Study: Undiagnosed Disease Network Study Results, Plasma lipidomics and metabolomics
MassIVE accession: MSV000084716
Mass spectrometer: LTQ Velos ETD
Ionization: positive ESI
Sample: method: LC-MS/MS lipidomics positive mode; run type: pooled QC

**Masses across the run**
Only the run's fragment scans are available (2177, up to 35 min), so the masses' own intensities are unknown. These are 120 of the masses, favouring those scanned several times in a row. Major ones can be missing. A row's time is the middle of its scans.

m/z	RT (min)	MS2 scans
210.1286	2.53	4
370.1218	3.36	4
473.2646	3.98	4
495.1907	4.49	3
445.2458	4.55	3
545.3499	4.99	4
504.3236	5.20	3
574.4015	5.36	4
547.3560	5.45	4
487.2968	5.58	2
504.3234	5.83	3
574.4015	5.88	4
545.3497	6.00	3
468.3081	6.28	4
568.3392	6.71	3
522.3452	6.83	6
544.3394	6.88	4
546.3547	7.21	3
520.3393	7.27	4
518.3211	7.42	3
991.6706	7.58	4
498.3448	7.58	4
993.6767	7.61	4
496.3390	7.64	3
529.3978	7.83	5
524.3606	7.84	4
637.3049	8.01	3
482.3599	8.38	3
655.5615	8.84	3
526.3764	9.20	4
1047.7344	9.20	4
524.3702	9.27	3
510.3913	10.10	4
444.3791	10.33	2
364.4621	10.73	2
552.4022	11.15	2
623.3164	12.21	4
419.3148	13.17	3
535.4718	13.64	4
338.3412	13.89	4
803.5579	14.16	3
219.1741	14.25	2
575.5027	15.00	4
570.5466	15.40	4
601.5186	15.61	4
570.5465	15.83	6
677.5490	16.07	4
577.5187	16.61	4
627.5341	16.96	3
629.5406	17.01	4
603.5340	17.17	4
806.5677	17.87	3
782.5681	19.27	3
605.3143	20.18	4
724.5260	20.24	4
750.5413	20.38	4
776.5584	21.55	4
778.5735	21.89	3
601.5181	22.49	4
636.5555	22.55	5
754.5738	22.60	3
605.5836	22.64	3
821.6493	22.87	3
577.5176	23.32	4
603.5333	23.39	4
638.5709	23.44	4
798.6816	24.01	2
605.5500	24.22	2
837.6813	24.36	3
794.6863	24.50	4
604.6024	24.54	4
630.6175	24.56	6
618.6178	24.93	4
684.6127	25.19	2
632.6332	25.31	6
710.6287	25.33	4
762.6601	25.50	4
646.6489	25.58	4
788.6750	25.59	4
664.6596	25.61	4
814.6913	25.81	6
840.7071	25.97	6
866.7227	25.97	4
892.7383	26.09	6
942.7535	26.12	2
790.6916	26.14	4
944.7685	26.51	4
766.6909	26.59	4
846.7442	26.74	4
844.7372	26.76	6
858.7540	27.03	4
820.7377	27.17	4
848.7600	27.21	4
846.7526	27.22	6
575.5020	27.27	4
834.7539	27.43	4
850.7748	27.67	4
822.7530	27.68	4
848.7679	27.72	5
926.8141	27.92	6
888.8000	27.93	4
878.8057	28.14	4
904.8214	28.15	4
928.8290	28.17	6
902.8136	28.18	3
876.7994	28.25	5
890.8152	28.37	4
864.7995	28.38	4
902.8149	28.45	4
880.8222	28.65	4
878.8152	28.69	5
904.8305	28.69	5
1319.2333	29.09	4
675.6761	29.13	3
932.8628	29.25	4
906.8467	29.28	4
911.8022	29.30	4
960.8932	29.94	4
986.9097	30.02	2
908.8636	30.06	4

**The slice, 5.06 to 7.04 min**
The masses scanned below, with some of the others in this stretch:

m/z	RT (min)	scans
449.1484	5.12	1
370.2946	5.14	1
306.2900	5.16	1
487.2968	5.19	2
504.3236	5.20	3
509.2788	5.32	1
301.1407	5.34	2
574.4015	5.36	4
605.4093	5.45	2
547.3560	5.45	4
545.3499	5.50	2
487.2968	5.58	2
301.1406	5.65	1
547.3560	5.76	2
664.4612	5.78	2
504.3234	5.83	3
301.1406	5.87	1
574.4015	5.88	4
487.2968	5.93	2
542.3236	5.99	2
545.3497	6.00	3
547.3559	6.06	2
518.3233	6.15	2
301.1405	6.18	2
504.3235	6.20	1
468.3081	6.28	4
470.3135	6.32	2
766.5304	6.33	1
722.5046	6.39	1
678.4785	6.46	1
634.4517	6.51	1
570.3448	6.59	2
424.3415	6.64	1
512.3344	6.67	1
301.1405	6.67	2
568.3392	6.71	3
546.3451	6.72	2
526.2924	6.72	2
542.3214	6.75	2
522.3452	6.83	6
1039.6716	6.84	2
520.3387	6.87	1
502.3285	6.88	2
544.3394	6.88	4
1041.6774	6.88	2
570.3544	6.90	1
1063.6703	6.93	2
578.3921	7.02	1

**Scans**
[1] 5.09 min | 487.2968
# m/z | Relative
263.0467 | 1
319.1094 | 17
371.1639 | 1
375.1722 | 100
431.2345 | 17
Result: Tentatively CC(C)(C)c1cc2c(c(C(C)(C)C)c1)OP(=O)(O)Oc1c(cc(C(C)(C)C)cc1C(C)(C)C)C2 (C29H43O4P, [M+H]+). Likely class: Organic phosphoric acids and derivatives.
Chance of each structure for C29H43O4P [M+H]+: CC(C)(C)c1cc2c(c(C(C)(C)C)c1)OP(=O)(O)Oc1c(cc(C(C)(C)C)cc1C(C)(C)C)C2 (0.53); CC(C)(C)c1ccc2c(C(C)(C)C)c1Cc1c(C(C)(C)C)ccc(c1C(C)(C)C)OP(=O)(O)O2 (0.04); COP1(=O)Oc2c(cc(C(C)(C)C)cc2C(C)(C)C)-c2cc(C(C)(C)C)cc(C(C)(C)C)c2O1 (0.04); CC(C)(C)c1cc2c(c(C(C)(C)C)c1)Cc1c(cc(C(C)(C)C)cc1C(C)(C)C)OP(=O)(O)O2 (0.04); not listed (0.35)
Peaks: 431.2345: C25H36O4P+; 375.1722: C21H28O4P+; 319.1094: C17H20O4P+

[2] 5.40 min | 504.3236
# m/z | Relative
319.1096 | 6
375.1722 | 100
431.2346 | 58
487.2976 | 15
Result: This mass peaks at the same time as that of scan 1, and together they fit one molecule, C29H43O4P, as [M+H]+ there and [M+NH4]+ here. So this ion is probably C29H47NO4P+.
Chance of each structure for C29H43O4P [M+NH4]+: CC(C)(C)c1cc2c(c(C(C)(C)C)c1)OP(=O)(O)Oc1c(cc(C(C)(C)C)cc1C(C)(C)C)C2 (0.47); not listed (0.53)
Peaks: 487.2976: C29H44O4P+; 431.2346: C25H36O4P+; 375.1722: C21H28O4P+; 319.1096: C17H20O4P+

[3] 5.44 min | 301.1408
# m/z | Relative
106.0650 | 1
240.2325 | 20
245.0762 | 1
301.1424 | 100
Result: Best ion formula, uncertain: C16H22NaO4+.

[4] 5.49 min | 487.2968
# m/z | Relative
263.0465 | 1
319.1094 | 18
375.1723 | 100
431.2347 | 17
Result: Tentatively CC(C)(C)c1cc2c(c(C(C)(C)C)c1)OP(=O)(O)Oc1c(cc(C(C)(C)C)cc1C(C)(C)C)C2 (C29H43O4P, [M+H]+). Likely class: Organic phosphoric acids and derivatives.
Chance of each structure for C29H43O4P [M+H]+: CC(C)(C)c1cc2c(c(C(C)(C)C)c1)OP(=O)(O)Oc1c(cc(C(C)(C)C)cc1C(C)(C)C)C2 (0.54); CC(C)(C)c1ccc2c(C(C)(C)C)c1Cc1c(C(C)(C)C)ccc(c1C(C)(C)C)OP(=O)(O)O2 (0.04); COP1(=O)Oc2c(cc(C(C)(C)C)cc2C(C)(C)C)-c2cc(C(C)(C)C)cc(C(C)(C)C)c2O1 (0.04); CC(C)(C)c1cc2c(c(C(C)(C)C)c1)Cc1c(cc(C(C)(C)C)cc1C(C)(C)C)OP(=O)(O)O2 (0.04); not listed (0.34)
Peaks: 431.2347: C25H36O4P+; 375.1723: C21H28O4P+; 319.1094: C17H20O4P+

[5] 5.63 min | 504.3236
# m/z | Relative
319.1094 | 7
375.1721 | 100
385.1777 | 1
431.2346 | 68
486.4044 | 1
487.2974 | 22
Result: Best ion formula, uncertain: C29H47NO4P+.
Chance of each structure for C29H43O4P [M+NH4]+: CC(C)(C)c1cc2c(c(C(C)(C)C)c1)OP(=O)(O)Oc1c(cc(C(C)(C)C)cc1C(C)(C)C)C2 (0.47); not listed (0.53)
Peaks: 487.2974: C29H44O4P+; 431.2346: C25H36O4P+; 375.1721: C21H28O4P+; 319.1094: C17H20O4P+

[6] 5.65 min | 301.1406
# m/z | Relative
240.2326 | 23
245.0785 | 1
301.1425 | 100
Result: Ion formula C16H22NaO4+; adduct and structure open. This ion alone may not settle the call.

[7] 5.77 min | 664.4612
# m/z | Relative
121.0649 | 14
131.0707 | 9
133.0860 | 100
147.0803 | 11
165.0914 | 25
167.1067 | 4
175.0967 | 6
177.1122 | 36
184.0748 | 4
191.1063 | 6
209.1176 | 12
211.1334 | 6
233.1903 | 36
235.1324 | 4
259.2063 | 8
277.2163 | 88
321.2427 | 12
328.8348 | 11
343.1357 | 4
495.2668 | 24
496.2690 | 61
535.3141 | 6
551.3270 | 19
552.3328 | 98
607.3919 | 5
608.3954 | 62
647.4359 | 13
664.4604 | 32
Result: Best ion formula, uncertain: C34H66NO11+.
Peaks: 664.4604: C34H66NO11+ precursor; 647.4359: C34H63O11+; 321.2427: C20H33O3+; 277.2163: C18H29O2+; 259.2063: C18H27O+; 235.1324: C14H19O3+; 233.1903: C16H25O+; 211.1334: C12H19O3+; 209.1176: C12H17O3+; 191.1063: C12H15O2+; 177.1122: C8H17O4+; 175.0967: C8H15O4+; 167.1067: C10H15O2+; 165.0914: C10H13O2+; 147.0803: C10H11O+; 133.0860: C6H13O3+; 131.0707: C6H11O3+; 121.0649: C8H9O+

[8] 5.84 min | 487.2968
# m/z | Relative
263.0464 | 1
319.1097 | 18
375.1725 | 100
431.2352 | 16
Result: Tentatively CC(C)(C)c1cc2c(c(C(C)(C)C)c1)OP(=O)(O)Oc1c(cc(C(C)(C)C)cc1C(C)(C)C)C2 (C29H43O4P, [M+H]+). Likely class: Organic phosphoric acids and derivatives.
Chance of each structure for C29H43O4P [M+H]+: CC(C)(C)c1cc2c(c(C(C)(C)C)c1)OP(=O)(O)Oc1c(cc(C(C)(C)C)cc1C(C)(C)C)C2 (0.54); CC(C)(C)c1ccc2c(C(C)(C)C)c1Cc1c(C(C)(C)C)ccc(c1C(C)(C)C)OP(=O)(O)O2 (0.04); COP1(=O)Oc2c(cc(C(C)(C)C)cc2C(C)(C)C)-c2cc(C(C)(C)C)cc(C(C)(C)C)c2O1 (0.04); CC(C)(C)c1cc2c(c(C(C)(C)C)c1)Cc1c(cc(C(C)(C)C)cc1C(C)(C)C)OP(=O)(O)O2 (0.04); not listed (0.34)
Peaks: 431.2352: C25H36O4P+; 375.1725: C21H28O4P+; 319.1097: C17H20O4P+

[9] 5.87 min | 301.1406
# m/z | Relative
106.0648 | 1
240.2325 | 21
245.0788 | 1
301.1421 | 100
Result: Best ion formula, uncertain: C16H22NaO4+.

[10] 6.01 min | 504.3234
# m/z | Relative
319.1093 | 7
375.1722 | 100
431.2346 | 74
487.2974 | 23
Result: Best ion formula, uncertain: C29H47NO4P+.
Chance of each structure for C29H43O4P [M+NH4]+: CC(C)(C)c1cc2c(c(C(C)(C)C)c1)OP(=O)(O)Oc1c(cc(C(C)(C)C)cc1C(C)(C)C)C2 (0.47); not listed (0.53)
Peaks: 487.2974: C29H44O4P+; 431.2346: C25H36O4P+; 375.1722: C21H28O4P+; 319.1093: C17H20O4P+

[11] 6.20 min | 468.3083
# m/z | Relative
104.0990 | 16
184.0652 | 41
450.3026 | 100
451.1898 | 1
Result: Best ion formula, uncertain: C22H47NO7P+.

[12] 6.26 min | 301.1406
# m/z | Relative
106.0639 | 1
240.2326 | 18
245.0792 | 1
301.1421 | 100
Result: Best ion formula, uncertain: C16H22NaO4+.

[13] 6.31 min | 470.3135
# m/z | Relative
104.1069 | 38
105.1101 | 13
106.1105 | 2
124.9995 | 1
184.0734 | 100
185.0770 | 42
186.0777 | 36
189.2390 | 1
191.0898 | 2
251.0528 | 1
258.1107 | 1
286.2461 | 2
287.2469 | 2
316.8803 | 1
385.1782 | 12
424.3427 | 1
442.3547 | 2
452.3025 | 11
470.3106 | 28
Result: Neutral losses: H2O to 452.3025. Fragments with one fitting formula: 104.1069 C5H14NO+.

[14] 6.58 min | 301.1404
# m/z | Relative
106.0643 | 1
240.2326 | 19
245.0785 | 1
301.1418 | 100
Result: Best ion formula, uncertain: C16H22NaO4+.

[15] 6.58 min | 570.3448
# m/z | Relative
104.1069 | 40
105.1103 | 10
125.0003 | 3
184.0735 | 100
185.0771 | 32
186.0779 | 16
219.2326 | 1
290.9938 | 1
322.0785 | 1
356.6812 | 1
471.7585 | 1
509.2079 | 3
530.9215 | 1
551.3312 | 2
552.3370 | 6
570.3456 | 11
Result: Likely the lipid LPC 22:6 (C30H50NO7P, [M+H]+). What was isolated is the M+2 isotope of that ion.

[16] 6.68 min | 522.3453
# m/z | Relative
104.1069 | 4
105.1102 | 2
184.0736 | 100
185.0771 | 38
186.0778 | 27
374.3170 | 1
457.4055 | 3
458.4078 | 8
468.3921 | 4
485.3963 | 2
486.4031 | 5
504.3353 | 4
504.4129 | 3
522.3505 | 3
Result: Best ion formula, uncertain: C26H51NO7P+. What was isolated is the M+2 isotope of that ion.

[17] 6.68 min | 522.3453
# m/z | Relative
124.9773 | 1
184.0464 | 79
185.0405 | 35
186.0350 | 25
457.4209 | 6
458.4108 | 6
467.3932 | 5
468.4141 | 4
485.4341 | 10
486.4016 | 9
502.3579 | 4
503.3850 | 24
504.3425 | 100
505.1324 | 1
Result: Best ion formula, uncertain: C26H51NO7P+. What was isolated is the M+2 isotope of that ion.

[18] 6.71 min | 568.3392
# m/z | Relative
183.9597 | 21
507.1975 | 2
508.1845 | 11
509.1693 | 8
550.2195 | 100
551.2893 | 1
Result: Ion formula C30H51NO7P+; adduct and structure open. This scan alone may not settle the call. Much of the strong signal is not assigned to this ion.

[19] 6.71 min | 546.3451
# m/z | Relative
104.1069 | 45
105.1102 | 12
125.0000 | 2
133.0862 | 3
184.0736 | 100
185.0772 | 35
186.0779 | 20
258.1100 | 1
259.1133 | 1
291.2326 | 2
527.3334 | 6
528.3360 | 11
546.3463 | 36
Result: Neutral losses: H2O to 528.3360. Fragments with one fitting formula: 104.1069 C5H14NO+.

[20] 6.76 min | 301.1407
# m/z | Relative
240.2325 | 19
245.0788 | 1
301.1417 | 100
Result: Best ion formula, uncertain: C16H22NaO4+. This scan alone may not settle the call.

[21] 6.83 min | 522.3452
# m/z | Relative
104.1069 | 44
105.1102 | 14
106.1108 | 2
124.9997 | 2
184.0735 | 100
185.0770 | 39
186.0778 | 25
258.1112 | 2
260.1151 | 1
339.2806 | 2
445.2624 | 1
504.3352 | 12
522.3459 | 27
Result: A weak lead: LPC 18:2, C26H50NO7P, [M+H]+. What was isolated is the M+2 isotope of that ion.

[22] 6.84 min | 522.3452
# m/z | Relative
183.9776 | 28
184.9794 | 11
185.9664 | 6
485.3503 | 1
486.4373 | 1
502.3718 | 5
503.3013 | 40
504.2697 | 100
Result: Best ion formula, uncertain: C26H51NO7P+. What was isolated is the M+2 isotope of that ion.

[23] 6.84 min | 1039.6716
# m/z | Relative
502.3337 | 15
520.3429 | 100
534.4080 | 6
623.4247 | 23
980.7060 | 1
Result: Best ion formula, uncertain: C52H101N2O14P2+. This scan alone may not settle the call. Much of the strong signal is not assigned to this ion.

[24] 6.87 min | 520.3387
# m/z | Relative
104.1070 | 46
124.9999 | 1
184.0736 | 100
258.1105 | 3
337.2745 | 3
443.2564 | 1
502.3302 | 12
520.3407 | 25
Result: [M+H]+ of LPC 18:2, C26H50NO7P (rule-based lipid annotation).
Peaks: 520.3407: C26H51NO7P+ precursor; 502.3302: C26H49NO6P+; 184.0736: C5H15NO4P+; 104.1070: C5H14NO+

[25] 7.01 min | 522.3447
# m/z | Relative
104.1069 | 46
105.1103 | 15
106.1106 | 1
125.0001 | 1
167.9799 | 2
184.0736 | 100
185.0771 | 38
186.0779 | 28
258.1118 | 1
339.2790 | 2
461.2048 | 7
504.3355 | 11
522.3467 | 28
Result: Neutral losses: H2O to 504.3355. Fragments with one fitting formula: 104.1069 C5H14NO+.

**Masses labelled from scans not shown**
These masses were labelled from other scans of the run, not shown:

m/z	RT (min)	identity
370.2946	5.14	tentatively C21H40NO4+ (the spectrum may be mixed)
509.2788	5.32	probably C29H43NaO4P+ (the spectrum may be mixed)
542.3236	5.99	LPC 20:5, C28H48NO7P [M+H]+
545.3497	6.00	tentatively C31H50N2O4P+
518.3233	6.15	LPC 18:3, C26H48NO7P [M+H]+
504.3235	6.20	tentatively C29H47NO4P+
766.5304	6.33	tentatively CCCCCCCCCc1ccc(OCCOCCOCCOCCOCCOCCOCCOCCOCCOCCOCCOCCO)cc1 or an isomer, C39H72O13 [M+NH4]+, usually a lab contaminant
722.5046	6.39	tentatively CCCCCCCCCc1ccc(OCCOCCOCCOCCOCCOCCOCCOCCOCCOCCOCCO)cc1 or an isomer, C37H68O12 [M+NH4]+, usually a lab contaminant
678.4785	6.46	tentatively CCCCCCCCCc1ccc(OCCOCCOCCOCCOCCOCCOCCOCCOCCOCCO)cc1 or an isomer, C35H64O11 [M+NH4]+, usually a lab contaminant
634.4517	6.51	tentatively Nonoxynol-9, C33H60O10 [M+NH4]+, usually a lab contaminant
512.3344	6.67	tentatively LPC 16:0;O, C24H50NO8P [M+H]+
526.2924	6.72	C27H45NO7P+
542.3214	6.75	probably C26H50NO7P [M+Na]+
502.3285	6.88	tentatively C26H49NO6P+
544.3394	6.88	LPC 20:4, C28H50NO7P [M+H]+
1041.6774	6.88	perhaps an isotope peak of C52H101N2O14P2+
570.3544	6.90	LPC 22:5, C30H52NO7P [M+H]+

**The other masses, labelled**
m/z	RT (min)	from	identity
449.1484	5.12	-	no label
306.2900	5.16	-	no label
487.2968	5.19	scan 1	tentatively CC(C)(C)c1cc2c(c(C(C)(C)C)c1)OP(=O)(O)Oc1c(cc(C(C)(C)C)cc1C(C)(C)C)C2, C29H43O4P [M+H]+, usually a lab contaminant
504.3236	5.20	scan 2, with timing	probably [M+NH4]+ of the molecule that gives 487.2968 (C29H43O4P), usually a lab contaminant
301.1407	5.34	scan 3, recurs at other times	tentatively C16H22NaO4+ (perhaps background, or a peak's tail)
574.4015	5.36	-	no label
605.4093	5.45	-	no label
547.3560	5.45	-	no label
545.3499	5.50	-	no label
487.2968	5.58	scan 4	tentatively CC(C)(C)c1cc2c(c(C(C)(C)C)c1)OP(=O)(O)Oc1c(cc(C(C)(C)C)cc1C(C)(C)C)C2, C29H43O4P [M+H]+, usually a lab contaminant
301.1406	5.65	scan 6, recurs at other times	probably C16H22NaO4+ (perhaps background, or a peak's tail)
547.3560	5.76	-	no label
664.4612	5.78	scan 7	tentatively C34H66NO11+
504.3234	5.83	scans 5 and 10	tentatively C29H47NO4P+
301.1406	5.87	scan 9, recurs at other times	tentatively C16H22NaO4+ (perhaps background, or a peak's tail)
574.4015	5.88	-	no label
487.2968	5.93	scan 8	tentatively CC(C)(C)c1cc2c(c(C(C)(C)C)c1)OP(=O)(O)Oc1c(cc(C(C)(C)C)cc1C(C)(C)C)C2, C29H43O4P [M+H]+, usually a lab contaminant
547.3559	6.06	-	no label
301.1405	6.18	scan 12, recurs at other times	tentatively C16H22NaO4+ (perhaps background, or a peak's tail)
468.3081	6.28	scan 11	tentatively C22H47NO7P+
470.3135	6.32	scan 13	no label
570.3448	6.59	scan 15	perhaps an isotope peak of C30H51NO7P+
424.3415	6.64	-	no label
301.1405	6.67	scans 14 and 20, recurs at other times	tentatively C16H22NaO4+ (perhaps background, or a peak's tail)
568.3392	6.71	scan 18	probably C30H51NO7P+ (the spectrum may be mixed)
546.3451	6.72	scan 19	no label
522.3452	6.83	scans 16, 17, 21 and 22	perhaps an isotope peak of C26H51NO7P+
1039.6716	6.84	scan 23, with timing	probably [2M+H]+ of the molecule that gives 520.3387 (LPC 18:2)
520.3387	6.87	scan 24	LPC 18:2, C26H50NO7P [M+H]+
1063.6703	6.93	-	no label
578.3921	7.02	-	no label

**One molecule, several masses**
- At 5.19 min, 2 masses probably come from one molecule, tentatively CC(C)(C)c1cc2c(c(C(C)(C)C)c1)OP(=O)(O)Oc1c(cc(C(C)(C)C)cc1C(C)(C)C)C2 (C29H43O4P), usually a lab contaminant: 487.2968 [M+H]+ and 504.3236 [M+NH4]+.
- At 6.87 min, 2 masses probably come from one molecule, LPC 18:2 (C26H50NO7P): 520.3387 [M+H]+ and 1039.6716 [2M+H]+.